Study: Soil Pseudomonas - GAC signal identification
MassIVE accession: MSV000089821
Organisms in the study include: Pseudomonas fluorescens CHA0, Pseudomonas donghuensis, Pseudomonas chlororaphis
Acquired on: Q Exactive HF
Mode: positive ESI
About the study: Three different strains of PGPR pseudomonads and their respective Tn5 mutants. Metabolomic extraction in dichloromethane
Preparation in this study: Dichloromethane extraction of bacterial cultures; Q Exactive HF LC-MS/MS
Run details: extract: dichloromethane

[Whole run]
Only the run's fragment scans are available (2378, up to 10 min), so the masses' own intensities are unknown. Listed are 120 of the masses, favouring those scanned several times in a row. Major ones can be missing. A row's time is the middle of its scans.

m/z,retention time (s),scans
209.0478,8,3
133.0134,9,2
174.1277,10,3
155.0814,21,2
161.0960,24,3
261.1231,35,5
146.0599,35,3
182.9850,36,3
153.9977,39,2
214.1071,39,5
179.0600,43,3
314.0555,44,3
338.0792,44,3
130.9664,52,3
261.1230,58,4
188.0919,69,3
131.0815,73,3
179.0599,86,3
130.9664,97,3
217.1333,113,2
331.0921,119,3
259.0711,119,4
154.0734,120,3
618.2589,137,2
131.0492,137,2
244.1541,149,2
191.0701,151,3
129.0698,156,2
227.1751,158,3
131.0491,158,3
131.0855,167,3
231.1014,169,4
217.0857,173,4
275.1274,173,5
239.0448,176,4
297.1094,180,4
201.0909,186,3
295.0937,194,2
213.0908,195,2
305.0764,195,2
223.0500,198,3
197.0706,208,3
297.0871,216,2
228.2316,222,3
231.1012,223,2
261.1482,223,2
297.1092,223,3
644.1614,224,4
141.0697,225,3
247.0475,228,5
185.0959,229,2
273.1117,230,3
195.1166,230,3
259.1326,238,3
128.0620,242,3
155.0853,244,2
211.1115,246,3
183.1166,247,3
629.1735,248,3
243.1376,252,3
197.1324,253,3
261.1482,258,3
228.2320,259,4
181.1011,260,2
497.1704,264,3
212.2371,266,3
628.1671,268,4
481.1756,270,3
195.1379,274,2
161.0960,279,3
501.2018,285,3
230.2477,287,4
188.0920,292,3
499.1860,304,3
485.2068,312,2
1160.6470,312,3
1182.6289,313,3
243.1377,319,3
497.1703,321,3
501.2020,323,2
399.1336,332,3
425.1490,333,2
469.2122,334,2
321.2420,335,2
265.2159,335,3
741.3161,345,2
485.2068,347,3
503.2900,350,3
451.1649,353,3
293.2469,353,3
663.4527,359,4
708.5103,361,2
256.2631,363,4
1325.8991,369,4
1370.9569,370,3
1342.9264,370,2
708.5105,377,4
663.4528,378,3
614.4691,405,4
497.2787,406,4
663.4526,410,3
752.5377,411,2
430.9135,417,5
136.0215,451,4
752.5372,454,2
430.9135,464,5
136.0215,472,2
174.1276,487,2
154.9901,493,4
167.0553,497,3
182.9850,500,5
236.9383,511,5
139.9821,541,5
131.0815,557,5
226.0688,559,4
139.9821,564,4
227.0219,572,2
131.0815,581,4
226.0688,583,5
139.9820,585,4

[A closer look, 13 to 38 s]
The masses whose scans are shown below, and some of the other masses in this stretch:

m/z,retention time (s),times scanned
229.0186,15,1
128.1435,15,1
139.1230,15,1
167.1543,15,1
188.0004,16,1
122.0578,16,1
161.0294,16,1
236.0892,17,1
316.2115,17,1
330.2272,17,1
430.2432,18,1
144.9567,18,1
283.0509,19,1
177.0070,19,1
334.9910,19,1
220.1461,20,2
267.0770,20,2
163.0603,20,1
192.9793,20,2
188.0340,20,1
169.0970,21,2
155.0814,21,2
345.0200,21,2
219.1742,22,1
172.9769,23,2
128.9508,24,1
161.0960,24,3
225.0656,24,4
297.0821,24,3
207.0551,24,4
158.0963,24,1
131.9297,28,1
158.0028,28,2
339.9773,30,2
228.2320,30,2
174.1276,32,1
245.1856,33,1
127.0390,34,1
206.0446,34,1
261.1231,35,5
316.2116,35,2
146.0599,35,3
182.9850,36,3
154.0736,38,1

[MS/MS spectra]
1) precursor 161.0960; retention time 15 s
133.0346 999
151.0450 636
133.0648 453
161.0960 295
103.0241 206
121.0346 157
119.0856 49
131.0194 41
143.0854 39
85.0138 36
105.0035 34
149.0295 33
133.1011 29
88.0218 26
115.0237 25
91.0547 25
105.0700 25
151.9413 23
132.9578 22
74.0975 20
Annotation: Composition C11H13O+; not identified further. Some main peaks are unassigned, so the spectrum may be mixed.

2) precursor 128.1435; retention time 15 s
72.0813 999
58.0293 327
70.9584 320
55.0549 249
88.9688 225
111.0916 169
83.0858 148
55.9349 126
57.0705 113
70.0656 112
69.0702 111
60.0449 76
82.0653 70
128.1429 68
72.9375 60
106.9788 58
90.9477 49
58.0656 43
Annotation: Best ion formula, uncertain: C8H18N+. This spectrum alone may not be enough to confirm it.
Assigned peaks:
- m/z 128.1429 precursor
- m/z 83.0858 C6H11+ loss of C2H7N
- m/z 72.0813 C4H10N+ loss of C4H8
- m/z 70.0656 C4H8N+ loss of C4H10
- m/z 69.0702 C5H9+ loss of C3H9N
- m/z 58.0656 C3H8N+ loss of C5H10
- m/z 57.0705 C4H9+ loss of C4H9N
- m/z 55.0549 C4H7+ loss of C4H11N

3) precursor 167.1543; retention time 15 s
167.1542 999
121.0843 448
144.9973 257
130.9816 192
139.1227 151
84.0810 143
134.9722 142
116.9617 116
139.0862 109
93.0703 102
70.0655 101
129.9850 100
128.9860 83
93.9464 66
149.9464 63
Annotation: Neutral losses: C2H4 to 139.1227. Fragments with one fitting formula: 139.1227 C8H15N2+, 93.0703 C7H9+, 84.0810 C5H10N+, 70.0655 C4H8N+.

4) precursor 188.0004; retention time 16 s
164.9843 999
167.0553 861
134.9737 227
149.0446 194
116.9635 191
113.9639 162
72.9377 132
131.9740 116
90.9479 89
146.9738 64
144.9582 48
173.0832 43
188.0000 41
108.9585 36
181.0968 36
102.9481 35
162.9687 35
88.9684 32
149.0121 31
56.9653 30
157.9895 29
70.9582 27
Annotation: Likely inorganic or metal-containing ion.

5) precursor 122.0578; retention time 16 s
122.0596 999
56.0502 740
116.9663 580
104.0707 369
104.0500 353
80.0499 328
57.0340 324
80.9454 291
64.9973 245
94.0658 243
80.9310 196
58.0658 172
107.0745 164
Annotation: Fragments with one fitting formula: 80.0499 C5H6N+, 57.0340 C3H5O+.

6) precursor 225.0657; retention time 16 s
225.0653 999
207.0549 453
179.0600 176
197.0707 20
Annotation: [M+H]+ of C13H8N2O2, probably phenazine-1-carboxylic acid, O=C(O)c1cccc2nc3ccccc3nc12.
Assigned peaks:
- m/z 225.0653 precursor
- m/z 207.0549 C13H7N2O+ loss of H2O
- m/z 197.0707 C12H9N2O+ loss of CO
- m/z 179.0600 C12H7N2+ loss of CH2O2
Chance of each structure for C13H8N2O2 [M+H]+:
- phenazine-1-carboxylic acid, O=C(O)c1cccc2nc3ccccc3nc12, p=90%
- something else, p=10%

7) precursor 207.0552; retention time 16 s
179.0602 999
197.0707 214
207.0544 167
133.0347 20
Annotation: C13H7N2O+; most likely C13H6N2O as [M+H]+. No structure assigned.
Assigned peaks:
- m/z 207.0544 precursor
- m/z 179.0602 C12H7N2+ loss of CO
Chance of each structure:
- phenazine-1-carboxylic acid, O=C(O)c1cccc2nc3ccccc3nc12 as [M+H-H2O]+, p=16%
- 3-(diisocyanomethylidene)-2-methylideneinden-1-one, [C-]#[N+]C([N+]#[C-])=C1C(=C)C(=O)c2ccccc21 as [M+H]+, p=5%
- something else, p=79%

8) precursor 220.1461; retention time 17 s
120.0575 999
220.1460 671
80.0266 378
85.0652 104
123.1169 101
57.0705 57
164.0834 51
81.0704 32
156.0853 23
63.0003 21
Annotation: C11H23ClNO+; most likely C11H22ClNO as [M+H]+. No structure assigned.
Assigned peaks:
- m/z 220.1460 precursor
- m/z 164.0834 C7H15ClNO+ loss of C4H8
- m/z 123.1169 C9H15+
- m/z 120.0575 C5H11ClN+ loss of C6H12O
- m/z 85.0652 C5H9O+ loss of C6H14ClN
- m/z 80.0266 C2H7ClN+ loss of C9H16O
- m/z 57.0705 C4H9+ loss of C7H14ClNO
Chance of each structure for C11H22ClNO [M+H]+:
- CC1(C)CC(O)CC(C)(C)N1CCCl (in silico), p=18%
- something else, p=82%

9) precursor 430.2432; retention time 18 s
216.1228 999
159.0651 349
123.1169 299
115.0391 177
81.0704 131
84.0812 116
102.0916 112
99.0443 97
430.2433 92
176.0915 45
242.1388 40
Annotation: [M+H]+ of C21H35NO8; a weak lead is COC(=O)CCC(=O)OCCN1C(C)(C)CC(OC(=O)CCC(=O)OC)CC1(C)C or something close to it.
Assigned peaks:
- m/z 430.2433 precursor
- m/z 242.1388 C12H20NO4+ loss of C9H16O4
- m/z 216.1228 C10H18NO4+
- m/z 176.0915 C7H14NO4+
- m/z 159.0651 C7H11O4+
- m/z 123.1169 C9H15+
- m/z 115.0391 C5H7O3+
- m/z 102.0916 C5H12NO+
- m/z 99.0443 C5H7O2+
- m/z 84.0812 C5H10N+
- m/z 81.0704 C6H9+
Chance of each structure for C21H35NO8 [M+H]+:
- COC(=O)CCC(=O)OCCN1C(C)(C)CC(OC(=O)CCC(=O)OC)CC1(C)C, p=45%
- something else, p=55%

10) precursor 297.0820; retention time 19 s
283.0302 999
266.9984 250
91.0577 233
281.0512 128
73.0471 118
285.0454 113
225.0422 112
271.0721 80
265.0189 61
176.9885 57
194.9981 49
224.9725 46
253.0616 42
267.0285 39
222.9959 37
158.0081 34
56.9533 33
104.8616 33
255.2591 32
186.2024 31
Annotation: Likely iron adduct ion: FeC10H25O4S+.

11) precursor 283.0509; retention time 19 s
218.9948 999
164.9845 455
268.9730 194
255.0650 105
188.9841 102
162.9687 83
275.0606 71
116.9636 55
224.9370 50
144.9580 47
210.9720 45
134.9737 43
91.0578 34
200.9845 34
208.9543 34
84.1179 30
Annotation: Likely inorganic or metal-containing ion.

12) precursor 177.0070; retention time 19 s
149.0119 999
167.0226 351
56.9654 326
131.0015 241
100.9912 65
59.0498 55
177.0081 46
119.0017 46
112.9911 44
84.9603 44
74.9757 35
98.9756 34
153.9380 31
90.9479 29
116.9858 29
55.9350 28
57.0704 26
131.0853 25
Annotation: Likely calcium adduct ion: CaC4H9O5+.

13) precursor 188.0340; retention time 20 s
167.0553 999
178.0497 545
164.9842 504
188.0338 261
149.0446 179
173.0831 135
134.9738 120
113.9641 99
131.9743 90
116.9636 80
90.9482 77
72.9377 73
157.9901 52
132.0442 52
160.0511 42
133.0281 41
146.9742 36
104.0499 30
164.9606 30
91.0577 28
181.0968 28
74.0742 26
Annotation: Best ion formula, uncertain: C10H6NO3+. This ion alone may not settle the call. Some main peaks are unassigned, so the spectrum may be mixed.

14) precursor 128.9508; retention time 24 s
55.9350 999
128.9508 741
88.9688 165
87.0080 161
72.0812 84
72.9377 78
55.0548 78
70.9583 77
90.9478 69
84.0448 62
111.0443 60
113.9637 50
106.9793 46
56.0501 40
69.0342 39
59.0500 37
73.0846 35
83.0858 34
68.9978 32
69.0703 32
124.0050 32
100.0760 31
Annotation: Likely inorganic or metal-containing ion.

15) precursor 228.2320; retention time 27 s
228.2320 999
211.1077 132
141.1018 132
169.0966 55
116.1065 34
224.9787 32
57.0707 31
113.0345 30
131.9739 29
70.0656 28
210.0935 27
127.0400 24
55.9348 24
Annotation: Best ion formula, uncertain: C14H30NO+. This scan alone may not settle the call.

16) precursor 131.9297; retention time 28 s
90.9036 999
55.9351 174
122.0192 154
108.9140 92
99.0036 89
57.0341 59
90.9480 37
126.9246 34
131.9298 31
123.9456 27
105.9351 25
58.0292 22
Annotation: Likely iron adduct ion: FeC2H3NCl+.

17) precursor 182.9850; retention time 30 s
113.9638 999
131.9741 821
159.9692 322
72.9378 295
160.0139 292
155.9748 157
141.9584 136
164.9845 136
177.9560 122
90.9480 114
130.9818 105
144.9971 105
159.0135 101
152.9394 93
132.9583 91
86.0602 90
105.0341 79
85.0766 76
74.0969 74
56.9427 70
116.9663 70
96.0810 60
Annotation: Likely inorganic or metal-containing ion.

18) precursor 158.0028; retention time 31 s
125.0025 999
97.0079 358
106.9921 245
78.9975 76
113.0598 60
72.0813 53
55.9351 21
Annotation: Not annotated.

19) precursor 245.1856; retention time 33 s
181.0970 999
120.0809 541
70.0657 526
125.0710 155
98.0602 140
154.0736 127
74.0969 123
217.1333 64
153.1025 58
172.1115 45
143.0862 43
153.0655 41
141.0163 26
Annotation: Best ion formula, uncertain: C12H25N2O3+. This ion alone may not settle the call.
Assigned peaks:
- m/z 125.0710 C6H9N2O+
- m/z 120.0809 C8H10N+
- m/z 98.0602 C5H8NO+ loss of C7H17NO2
- m/z 74.0969 C4H12N+ loss of C8H13NO3
- m/z 70.0657 C4H8N+ loss of C8H17NO3

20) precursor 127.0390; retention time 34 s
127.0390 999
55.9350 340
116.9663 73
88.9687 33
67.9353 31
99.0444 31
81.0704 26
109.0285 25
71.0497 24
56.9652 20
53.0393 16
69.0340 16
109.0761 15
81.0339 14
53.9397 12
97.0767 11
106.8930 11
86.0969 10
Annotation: Best ion formula, uncertain: C6H7O3+. This scan alone may not settle the call.

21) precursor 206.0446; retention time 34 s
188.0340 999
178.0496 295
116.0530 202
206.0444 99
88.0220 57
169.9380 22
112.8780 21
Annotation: C10H8NO4+; most likely C10H7NO4 as [M+H]+. No structure assigned.
Assigned peaks:
- m/z 206.0444 precursor
- m/z 188.0340 C10H6NO3+ loss of H2O
- m/z 178.0496 C9H8NO3+ loss of CO

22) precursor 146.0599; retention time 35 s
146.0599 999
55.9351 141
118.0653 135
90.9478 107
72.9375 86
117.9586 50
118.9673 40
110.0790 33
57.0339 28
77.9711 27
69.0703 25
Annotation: Composition C9H8NO+; not identified further.

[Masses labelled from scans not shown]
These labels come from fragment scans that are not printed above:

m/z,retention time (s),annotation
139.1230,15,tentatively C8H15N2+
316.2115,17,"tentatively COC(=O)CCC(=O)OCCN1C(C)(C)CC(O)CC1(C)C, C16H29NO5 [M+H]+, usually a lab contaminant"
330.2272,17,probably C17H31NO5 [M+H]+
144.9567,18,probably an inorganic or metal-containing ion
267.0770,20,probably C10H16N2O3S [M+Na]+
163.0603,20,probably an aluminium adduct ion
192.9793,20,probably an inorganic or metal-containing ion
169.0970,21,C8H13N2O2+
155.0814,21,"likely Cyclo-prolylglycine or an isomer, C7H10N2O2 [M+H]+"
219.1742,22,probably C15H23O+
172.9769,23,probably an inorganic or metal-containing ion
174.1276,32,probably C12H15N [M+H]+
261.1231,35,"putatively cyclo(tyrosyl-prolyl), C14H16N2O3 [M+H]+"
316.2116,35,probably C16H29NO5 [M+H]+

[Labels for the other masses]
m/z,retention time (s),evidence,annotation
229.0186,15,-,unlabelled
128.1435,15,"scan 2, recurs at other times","tentatively C8H18N+ (perhaps background, or a peak's tail)"
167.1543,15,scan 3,unlabelled
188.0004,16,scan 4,probably an inorganic or metal-containing ion
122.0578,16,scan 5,unlabelled
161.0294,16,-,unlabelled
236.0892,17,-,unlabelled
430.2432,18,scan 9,"tentatively COC(=O)CCC(=O)OCCN1C(C)(C)CC(OC(=O)CCC(=O)OC)CC1(C)C or an isomer, C21H35NO8 [M+H]+, usually a lab contaminant"
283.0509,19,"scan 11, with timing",probably [M+K]+ of the molecule that gives 267.0770 (C10H16N2O3S)
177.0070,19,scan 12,probably a calcium adduct ion
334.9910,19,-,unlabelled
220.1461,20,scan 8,probably C11H22ClNO [M+H]+
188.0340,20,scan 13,tentatively C10H6NO3+ (the spectrum may be mixed)
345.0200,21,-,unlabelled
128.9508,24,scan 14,probably an inorganic or metal-containing ion
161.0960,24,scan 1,probably C11H13O+ (the spectrum may be mixed)
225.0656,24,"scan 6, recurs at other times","likely phenazine-1-carboxylic acid, C13H8N2O2 [M+H]+ (perhaps background, or a peak's tail)"
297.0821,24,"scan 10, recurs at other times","probably an iron adduct ion (perhaps background, or a peak's tail)"
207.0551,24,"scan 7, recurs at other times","probably C13H6N2O [M+H]+ (perhaps background, or a peak's tail)"
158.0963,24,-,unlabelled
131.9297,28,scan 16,probably an iron adduct ion
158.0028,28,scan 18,unlabelled
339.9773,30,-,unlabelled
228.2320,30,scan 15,tentatively C14H30NO+
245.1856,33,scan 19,tentatively C12H25N2O3+
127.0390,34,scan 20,tentatively C6H7O3+
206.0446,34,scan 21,probably C10H7NO4 [M+H]+
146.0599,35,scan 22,probably C9H8NO+
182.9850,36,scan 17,probably an inorganic or metal-containing ion
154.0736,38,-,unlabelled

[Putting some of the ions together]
- At 20 s, 2 masses probably come from one molecule, C10H16N2O3S: 267.0770 [M+Na]+ and 283.0509 [M+K]+.